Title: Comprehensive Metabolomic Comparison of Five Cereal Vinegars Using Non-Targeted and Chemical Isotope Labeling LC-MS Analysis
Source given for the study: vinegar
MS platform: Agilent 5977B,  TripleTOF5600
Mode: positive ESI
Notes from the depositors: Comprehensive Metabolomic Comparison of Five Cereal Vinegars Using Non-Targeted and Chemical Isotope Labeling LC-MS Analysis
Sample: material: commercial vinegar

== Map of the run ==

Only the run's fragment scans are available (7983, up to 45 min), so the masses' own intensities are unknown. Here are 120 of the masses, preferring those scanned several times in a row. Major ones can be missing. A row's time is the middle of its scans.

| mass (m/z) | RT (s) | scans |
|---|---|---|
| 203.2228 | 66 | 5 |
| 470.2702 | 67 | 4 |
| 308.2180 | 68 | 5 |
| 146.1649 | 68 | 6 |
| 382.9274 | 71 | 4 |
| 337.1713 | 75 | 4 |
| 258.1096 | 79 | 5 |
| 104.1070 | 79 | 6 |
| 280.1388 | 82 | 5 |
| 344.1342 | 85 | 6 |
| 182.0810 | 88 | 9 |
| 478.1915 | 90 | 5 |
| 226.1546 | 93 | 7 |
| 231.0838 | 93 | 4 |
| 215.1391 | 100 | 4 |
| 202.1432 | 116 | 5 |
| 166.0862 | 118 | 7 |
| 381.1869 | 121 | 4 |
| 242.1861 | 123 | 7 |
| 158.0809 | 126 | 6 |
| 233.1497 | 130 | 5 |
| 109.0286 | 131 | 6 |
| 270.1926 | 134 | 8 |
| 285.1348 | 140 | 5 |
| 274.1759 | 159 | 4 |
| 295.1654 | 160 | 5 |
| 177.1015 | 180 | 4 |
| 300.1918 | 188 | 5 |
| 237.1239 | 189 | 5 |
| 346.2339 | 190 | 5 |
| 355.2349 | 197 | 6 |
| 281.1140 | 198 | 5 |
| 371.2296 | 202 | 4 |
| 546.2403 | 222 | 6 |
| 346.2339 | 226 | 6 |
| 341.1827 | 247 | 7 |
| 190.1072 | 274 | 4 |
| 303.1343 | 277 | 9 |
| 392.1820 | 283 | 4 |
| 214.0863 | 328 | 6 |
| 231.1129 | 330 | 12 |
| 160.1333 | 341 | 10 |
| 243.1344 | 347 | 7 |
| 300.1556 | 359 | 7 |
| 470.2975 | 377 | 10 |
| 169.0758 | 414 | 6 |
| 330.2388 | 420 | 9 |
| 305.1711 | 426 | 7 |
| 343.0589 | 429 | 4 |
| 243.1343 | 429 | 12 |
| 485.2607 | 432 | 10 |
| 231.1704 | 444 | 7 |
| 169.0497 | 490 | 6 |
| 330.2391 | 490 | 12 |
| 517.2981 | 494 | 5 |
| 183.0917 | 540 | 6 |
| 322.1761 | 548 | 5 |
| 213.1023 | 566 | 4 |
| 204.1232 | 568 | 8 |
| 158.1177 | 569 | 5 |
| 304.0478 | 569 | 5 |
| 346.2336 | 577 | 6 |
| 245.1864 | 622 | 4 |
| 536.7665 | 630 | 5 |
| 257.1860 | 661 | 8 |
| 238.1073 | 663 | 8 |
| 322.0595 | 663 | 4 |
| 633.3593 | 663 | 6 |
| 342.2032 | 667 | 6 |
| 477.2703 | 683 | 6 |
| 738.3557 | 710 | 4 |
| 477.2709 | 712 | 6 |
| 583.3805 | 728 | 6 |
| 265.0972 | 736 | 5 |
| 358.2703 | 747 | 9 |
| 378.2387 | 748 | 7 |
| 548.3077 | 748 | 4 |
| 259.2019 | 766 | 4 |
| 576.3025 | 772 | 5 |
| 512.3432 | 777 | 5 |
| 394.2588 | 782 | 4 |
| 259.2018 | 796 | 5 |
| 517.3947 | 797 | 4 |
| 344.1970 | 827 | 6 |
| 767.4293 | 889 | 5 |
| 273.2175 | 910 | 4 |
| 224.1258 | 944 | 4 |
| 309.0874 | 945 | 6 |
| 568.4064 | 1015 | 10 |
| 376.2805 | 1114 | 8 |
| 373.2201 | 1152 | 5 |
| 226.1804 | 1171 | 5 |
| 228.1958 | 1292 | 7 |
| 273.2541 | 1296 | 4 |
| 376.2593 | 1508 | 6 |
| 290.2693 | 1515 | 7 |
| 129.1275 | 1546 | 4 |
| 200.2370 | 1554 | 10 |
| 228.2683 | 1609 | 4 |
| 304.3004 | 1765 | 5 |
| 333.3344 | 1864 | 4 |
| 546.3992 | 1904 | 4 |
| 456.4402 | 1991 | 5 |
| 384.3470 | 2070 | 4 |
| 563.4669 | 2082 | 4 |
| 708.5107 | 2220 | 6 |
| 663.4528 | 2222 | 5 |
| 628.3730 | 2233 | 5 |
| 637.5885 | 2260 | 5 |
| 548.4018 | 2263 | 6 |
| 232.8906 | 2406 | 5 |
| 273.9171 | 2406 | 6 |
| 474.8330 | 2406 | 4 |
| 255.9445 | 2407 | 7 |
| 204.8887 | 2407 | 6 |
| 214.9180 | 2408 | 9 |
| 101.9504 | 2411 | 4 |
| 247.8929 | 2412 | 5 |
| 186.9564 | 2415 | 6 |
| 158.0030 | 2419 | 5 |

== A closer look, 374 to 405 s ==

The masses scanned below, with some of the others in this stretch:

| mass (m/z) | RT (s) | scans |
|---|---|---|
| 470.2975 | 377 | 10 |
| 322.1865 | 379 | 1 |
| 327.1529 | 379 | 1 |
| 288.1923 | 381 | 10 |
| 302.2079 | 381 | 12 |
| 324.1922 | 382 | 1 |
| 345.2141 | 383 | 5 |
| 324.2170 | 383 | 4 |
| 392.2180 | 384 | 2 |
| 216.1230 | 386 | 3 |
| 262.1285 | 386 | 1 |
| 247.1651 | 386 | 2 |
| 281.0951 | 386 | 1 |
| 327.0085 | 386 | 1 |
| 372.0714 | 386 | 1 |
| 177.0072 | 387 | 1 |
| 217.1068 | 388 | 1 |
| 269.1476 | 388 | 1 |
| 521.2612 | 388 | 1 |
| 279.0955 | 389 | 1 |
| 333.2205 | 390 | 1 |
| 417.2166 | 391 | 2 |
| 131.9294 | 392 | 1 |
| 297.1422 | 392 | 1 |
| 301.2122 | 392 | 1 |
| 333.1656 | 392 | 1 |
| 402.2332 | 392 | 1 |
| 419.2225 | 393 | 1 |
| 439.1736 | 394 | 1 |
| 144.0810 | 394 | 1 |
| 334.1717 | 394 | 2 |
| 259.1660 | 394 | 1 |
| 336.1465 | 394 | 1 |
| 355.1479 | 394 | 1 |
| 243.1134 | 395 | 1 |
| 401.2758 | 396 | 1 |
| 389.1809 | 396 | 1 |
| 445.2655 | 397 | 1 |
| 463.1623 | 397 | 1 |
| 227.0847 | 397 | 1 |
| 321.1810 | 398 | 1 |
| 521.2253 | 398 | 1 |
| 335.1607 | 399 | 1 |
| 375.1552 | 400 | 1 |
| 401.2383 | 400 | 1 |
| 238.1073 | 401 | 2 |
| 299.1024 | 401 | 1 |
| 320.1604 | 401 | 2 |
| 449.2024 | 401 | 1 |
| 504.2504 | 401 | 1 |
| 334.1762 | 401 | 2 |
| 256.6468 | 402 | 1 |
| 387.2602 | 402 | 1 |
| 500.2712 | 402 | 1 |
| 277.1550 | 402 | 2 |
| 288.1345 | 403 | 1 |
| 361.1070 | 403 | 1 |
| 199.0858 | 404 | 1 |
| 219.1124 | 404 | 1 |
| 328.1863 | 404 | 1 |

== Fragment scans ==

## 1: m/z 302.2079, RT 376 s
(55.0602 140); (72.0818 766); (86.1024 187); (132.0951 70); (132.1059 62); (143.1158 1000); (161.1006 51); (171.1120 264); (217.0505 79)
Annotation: Ion formula probably C14H28N3O4+. Another ion of the same compound would help confirm this. Some main peaks are unassigned, so the spectrum may be mixed.

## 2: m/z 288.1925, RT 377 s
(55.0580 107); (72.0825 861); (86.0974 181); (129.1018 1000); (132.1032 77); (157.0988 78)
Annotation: Ion C13H26N3O4+, likely [M+H]+ of C13H25N3O4; structure open. (p = 0.98).
Annotated peaks:
- 132.1032 C6H14NO2+ loss of C7H12N2O2
- 129.1018 C6H13N2O+ loss of C7H13NO3
- 86.0974 C5H12N+
Ranked candidates for C13H25N3O4 [M+H]+:
- Gly-Val-Leu, CC(C)CC(NC(=O)C(NC(=O)CN)C(C)C)C(=O)O (32%)
- Gly-Val-Ile, CCC(C)C(NC(=O)C(NC(=O)CN)C(C)C)C(=O)O (7%)
- something else (61%)

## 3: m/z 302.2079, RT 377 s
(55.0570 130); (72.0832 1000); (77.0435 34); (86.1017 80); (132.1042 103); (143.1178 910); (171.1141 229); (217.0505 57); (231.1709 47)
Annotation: Ion formula probably C14H28N3O4+. Another ion of the same compound would help confirm this. Some main peaks are unassigned, so the spectrum may be mixed.

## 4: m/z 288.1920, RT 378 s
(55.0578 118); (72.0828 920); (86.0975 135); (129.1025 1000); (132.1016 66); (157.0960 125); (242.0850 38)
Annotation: Ion formula probably C13H26N3O4+. This scan alone may not settle the call.

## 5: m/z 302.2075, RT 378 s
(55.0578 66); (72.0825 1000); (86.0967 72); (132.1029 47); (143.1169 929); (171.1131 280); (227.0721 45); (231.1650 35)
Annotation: Ion formula probably C14H28N3O4+. Another ion of the same compound would help confirm this.

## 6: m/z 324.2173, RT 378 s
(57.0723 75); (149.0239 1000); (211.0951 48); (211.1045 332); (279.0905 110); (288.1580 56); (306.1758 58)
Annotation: Ion C18H30NO4+, likely [M+NH4]+ of C18H26O4; structure open. (p = 0.79).
Annotated peaks:
- 149.0239 C8H5O3+

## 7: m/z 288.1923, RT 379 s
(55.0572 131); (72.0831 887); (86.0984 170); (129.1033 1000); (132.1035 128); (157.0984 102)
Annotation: Ion formula probably C13H26N3O4+. This scan alone may not settle the call. Some main peaks are unassigned, so the spectrum may be mixed.

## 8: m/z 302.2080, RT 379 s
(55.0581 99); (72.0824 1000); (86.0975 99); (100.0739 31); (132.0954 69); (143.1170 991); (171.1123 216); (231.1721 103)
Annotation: Ion formula probably C14H28N3O4+. The call may need more than this one scan. (p = 0.75).
Annotated peaks:
- 231.1721 C11H23N2O3+ loss of C3H5NO
- 171.1123 C8H15N2O2+ loss of C6H13NO2
- 143.1170 C7H15N2O+ loss of C7H13NO3
- 86.0975 C5H12N+

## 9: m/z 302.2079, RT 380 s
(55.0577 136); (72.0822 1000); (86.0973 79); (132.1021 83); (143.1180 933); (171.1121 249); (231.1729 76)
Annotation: Ion C14H28N3O4+, likely [M+H]+ of C14H27N3O4; structure open. (p = 0.98).
Annotated peaks:
- 171.1121 C8H15N2O2+ loss of C6H13NO2
- 143.1180 C7H15N2O+ loss of C7H13NO3
- 132.1021 C6H14NO2+ loss of C8H14N2O2
- 86.0973 C5H12N+
Ranked candidates for C14H27N3O4 [M+H]+:
- Ala-Val-Ile, CCC(C)C(NC(=O)C(NC(=O)C(C)N)C(C)C)C(=O)O (17%)
- Ala-Val-Leu, CC(C)CC(NC(=O)C(NC(=O)C(C)N)C(C)C)C(=O)O (12%)
- something else (71%)

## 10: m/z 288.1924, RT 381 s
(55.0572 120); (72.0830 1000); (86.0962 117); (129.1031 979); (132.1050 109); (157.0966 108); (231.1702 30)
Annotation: Ion C13H26N3O4+, likely [M+H]+ of C13H25N3O4; structure open. Some main peaks are unassigned, so the spectrum may be mixed.

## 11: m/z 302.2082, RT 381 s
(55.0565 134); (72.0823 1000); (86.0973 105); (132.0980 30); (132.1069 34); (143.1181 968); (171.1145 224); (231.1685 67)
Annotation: Ion formula probably C14H28N3O4+. The call may need more than this one scan.

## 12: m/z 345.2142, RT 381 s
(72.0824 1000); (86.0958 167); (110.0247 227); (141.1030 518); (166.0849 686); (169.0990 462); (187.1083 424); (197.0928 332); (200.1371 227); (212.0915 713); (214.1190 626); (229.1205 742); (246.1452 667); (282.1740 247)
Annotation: The ion is C15H29N4O5+. (p = 1.00).
Annotated peaks:
- 246.1452 C10H20N3O4+ loss of C5H9NO
- 229.1205 C13H15N3O+•
- 214.1190 C9H16N3O3+ loss of C6H13NO2
- 212.0915 C10H14NO4+ loss of C5H15N3O
- 197.0928 C9H13N2O3+ loss of C6H16N2O2
- 187.1083 C8H15N2O3+ loss of C7H14N2O2
- 141.1030 C7H13N2O+
- 110.0247 C5H4NO2+
- 86.0958 C5H12N+

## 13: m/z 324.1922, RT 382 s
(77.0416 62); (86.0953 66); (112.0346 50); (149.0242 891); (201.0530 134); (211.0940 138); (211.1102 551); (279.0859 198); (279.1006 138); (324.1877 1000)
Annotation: Candidate ion formulas, none certain: C14H31NO5P+ 0.37; C16H26N3O4+ 0.11. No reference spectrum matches.

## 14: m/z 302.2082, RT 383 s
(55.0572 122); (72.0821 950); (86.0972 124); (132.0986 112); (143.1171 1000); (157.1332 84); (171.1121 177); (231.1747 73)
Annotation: Ion C14H28N3O4+, likely [M+H]+ of C14H27N3O4; structure open. (p = 0.99).
Annotated peaks:
- 171.1121 C8H15N2O2+ loss of C6H13NO2
- 157.1332 C8H17N2O+ loss of C6H11NO3
- 143.1171 C7H15N2O+ loss of C7H13NO3
- 86.0972 C5H12N+
- 72.0821 C4H10N+
Ranked candidates for C14H27N3O4 [M+H]+:
- Ala-Val-Ile, CCC(C)C(NC(=O)C(NC(=O)C(C)N)C(C)C)C(=O)O (18%)
- Ala-Val-Leu, CC(C)CC(NC(=O)C(NC(=O)C(C)N)C(C)C)C(=O)O (12%)
- something else (70%)

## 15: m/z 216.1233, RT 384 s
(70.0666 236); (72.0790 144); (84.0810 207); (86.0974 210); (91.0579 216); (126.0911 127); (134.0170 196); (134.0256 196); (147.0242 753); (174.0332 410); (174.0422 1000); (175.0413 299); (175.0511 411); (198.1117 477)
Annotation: Ion formula probably C10H18NO4+.

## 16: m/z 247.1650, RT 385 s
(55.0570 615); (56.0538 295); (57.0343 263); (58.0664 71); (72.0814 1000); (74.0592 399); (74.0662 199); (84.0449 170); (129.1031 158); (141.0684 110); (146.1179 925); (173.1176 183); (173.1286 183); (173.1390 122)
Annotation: Ion C11H23N2O4+, likely [M+H]+ of C11H22N2O4; structure open. (p = 0.97).
Annotated peaks:
- 173.1286 C8H17N2O2+ loss of C3H6O2
- 173.1176 C9H17O3+ loss of C2H6N2O
- 146.1179 C7H16NO2+ loss of C4H7NO2
- 129.1031 C6H13N2O+ loss of C5H10O3
- 84.0449 C4H6NO+ loss of C7H17NO3
- 74.0592 C3H8NO+ loss of C8H15NO3
- 72.0814 C4H10N+ loss of C7H13NO4
- 58.0664 C3H8N+ loss of C8H15NO4
- 57.0343 C3H5O+ loss of C8H18N2O3
Ranked candidates for C11H22N2O4 [M+H]+:
- CCOC(=O)C(NC(=O)C(N)C(C)O)C(C)C (in silico) (21%)
- something else (79%)

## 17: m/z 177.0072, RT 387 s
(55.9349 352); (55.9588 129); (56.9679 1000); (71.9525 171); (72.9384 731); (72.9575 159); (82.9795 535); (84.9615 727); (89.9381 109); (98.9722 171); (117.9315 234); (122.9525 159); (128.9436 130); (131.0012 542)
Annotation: Reads as inorganic or metal-containing ion. (p = 0.80)

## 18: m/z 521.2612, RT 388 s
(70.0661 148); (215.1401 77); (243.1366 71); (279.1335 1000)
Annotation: The ion is C25H37N4O8+. (p = 0.99).
Annotated peaks:
- 279.1335 C14H19N2O4+
- 215.1401 C10H19N2O3+
- 70.0661 C4H8N+

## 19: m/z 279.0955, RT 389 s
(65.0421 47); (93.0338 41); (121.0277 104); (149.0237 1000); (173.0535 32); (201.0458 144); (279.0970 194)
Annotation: The ion is C18H16OP+. Some main peaks are unassigned, so the spectrum may be mixed.

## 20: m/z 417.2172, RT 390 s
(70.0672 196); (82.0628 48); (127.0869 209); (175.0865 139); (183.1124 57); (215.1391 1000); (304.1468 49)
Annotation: Ion C18H33N4O5S+, likely [M+H]+ of C18H32N4O5S; structure open. (p = 0.95).
Annotated peaks:
- 304.1468 C16H22N3OS+
- 215.1391 C10H19N2O3+
- 183.1124 C9H15N2O2+
- 175.0865 C10H11N2O+
- 127.0869 C6H11N2O+
Ranked candidates for C18H32N4O5S [M+H]+:
- CSCCC(NC(=O)C(C)N)C(=O)N1CCCC1C(=O)NC(C(=O)O)C(C)C (in silico) (14%)
- something else (86%)

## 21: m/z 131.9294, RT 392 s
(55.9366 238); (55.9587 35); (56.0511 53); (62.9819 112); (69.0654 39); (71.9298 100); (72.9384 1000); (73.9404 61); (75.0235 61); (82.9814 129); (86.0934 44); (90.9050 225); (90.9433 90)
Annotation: Reads as inorganic or metal-containing ion. (p = 0.80)

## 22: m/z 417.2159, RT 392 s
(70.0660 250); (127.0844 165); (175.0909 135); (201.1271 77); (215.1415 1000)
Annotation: Ion C18H33N4O5S+, likely [M+H]+ of C18H32N4O5S; structure open. (p = 0.95). Likely class: Polypeptides.
Annotated peaks:
- 215.1415 C13H17N3+•
- 201.1271 C14H17O+
- 175.0909 C7H15N2OS+
- 70.0660 C4H8N+
Ranked candidates for C18H32N4O5S [M+H]+:
- CSCCC(NC(=O)C(C)N)C(=O)N1CCCC1C(=O)NC(C(=O)O)C(C)C (in silico) (14%)
- something else (86%)

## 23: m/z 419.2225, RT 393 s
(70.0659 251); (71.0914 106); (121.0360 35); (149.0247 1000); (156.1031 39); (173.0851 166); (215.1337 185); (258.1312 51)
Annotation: Ion formula probably C18H33N4O5S+. The selected precursor is its M+2 isotope peak. (p = 0.68)

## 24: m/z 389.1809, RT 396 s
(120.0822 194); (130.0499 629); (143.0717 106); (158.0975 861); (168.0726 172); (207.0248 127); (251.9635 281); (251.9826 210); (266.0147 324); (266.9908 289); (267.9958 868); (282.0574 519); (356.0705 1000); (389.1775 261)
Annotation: Low-mass fragments fit 158.0975 C11H12N+, 130.0499 C5H8NO3+, 120.0822 C8H10N+. No confident formula. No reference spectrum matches.

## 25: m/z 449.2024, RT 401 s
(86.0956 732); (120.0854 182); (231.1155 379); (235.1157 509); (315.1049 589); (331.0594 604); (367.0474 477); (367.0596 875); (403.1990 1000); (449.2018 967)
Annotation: Neutral losses: CH2O2 to 403.1990. Low-mass fragments fit 86.0956 C5H12N+. No confident formula. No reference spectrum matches.

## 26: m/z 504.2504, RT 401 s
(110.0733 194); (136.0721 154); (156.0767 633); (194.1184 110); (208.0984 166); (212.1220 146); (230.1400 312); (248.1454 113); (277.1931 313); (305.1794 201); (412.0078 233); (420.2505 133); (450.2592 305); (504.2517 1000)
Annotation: No confident formula. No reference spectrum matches.

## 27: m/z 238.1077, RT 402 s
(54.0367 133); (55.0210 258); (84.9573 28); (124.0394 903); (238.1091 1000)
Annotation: Ion C12H16NO4+, likely [M+H]+ of C12H15NO4; structure open. (p = 0.91).
Annotated peaks:
- 238.1091 C12H16NO4+ precursor
- 124.0394 C6H6NO2+ loss of C6H10O2
Ranked candidates for C12H15NO4 [M+H]+:
- 4-methyl-2-(pyridine-3-carbonyloxy)pentanoic acid, CC(C)CC(OC(=O)c1cccnc1)C(=O)O (15%)
- something else (85%)

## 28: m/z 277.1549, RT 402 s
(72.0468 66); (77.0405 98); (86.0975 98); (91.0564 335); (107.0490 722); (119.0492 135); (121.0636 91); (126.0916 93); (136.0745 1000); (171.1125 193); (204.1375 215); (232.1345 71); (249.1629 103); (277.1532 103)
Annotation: Ion formula probably C15H21N2O3+. This scan alone may not settle the call.

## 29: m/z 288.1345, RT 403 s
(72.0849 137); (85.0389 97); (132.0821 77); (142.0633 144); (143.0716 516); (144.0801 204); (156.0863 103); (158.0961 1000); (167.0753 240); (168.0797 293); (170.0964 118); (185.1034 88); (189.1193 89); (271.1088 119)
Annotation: The ion is C15H18N3O3+. (p = 0.99).
Annotated peaks:
- 271.1088 C15H15N2O3+ loss of NH3
- 170.0964 C12H12N+ loss of C3H6N2O3
- 168.0797 C9H12O3+•
- 158.0961 C11H12N+ loss of C4H6N2O3
- 144.0801 C10H10N+ loss of C5H8N2O3
- 143.0716 C7H11O3+ loss of C8H7N3
- 132.0821 C9H10N+ loss of C6H8N2O3
- 85.0389 C3H5N2O+

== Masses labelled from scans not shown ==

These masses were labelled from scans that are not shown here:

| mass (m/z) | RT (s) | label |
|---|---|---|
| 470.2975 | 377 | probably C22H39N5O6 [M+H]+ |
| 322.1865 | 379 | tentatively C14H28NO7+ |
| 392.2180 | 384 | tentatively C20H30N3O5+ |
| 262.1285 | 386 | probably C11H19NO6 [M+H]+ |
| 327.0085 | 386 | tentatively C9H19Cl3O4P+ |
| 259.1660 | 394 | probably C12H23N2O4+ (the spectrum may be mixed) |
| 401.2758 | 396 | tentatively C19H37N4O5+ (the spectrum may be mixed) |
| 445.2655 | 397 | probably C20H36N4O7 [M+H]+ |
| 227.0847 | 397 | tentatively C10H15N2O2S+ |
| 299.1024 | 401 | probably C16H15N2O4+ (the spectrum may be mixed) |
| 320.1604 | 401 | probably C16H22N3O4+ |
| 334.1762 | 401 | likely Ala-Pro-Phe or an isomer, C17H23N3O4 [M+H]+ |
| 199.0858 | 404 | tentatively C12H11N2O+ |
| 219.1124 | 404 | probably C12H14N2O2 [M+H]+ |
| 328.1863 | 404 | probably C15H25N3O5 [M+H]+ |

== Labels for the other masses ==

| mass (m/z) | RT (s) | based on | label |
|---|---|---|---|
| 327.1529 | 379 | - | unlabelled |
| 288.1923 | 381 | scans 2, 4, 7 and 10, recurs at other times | probably C13H25N3O4 [M+H]+ (perhaps background, or a peak's tail) |
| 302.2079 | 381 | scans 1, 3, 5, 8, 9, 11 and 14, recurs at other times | probably C14H27N3O4 [M+H]+ (perhaps background, or a peak's tail) |
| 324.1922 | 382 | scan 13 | unlabelled |
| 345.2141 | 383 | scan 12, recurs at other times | C15H29N4O5+ (perhaps background, or a peak's tail) |
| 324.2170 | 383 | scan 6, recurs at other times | probably C18H26O4 [M+NH4]+ (perhaps background, or a peak's tail) |
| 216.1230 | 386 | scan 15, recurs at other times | tentatively C10H18NO4+ (perhaps background, or a peak's tail) |
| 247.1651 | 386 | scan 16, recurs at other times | probably C11H22N2O4 [M+H]+ (perhaps background, or a peak's tail) |
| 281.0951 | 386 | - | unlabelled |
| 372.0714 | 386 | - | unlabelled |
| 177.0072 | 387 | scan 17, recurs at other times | probably an inorganic or metal-containing ion (perhaps background, or a peak's tail) |
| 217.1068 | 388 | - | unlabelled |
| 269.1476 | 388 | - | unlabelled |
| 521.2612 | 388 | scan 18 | C25H37N4O8+ |
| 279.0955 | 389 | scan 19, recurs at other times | probably C18H16OP+ (the spectrum may be mixed) (perhaps background, or a peak's tail) |
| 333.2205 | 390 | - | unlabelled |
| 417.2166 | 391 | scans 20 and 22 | probably C18H32N4O5S [M+H]+ |
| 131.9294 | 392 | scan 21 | probably an inorganic or metal-containing ion |
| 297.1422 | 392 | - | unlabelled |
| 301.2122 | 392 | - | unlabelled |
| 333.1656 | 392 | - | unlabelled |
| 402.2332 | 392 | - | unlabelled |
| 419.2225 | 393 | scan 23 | perhaps an isotope peak of C18H33N4O5S+ |
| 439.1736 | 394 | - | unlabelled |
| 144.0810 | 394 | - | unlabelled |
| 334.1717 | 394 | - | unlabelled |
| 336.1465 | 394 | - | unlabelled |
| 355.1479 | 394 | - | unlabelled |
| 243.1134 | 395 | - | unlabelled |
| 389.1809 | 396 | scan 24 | unlabelled |
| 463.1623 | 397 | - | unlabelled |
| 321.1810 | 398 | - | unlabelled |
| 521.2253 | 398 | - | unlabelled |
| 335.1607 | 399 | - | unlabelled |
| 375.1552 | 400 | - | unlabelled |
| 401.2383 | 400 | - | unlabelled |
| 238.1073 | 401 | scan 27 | probably C12H15NO4 [M+H]+ |
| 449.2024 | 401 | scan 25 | unlabelled |
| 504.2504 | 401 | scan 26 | unlabelled |
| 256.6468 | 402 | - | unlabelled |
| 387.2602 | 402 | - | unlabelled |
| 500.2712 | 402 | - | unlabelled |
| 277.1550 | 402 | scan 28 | tentatively C15H21N2O3+ |
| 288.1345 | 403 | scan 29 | C15H18N3O3+ |
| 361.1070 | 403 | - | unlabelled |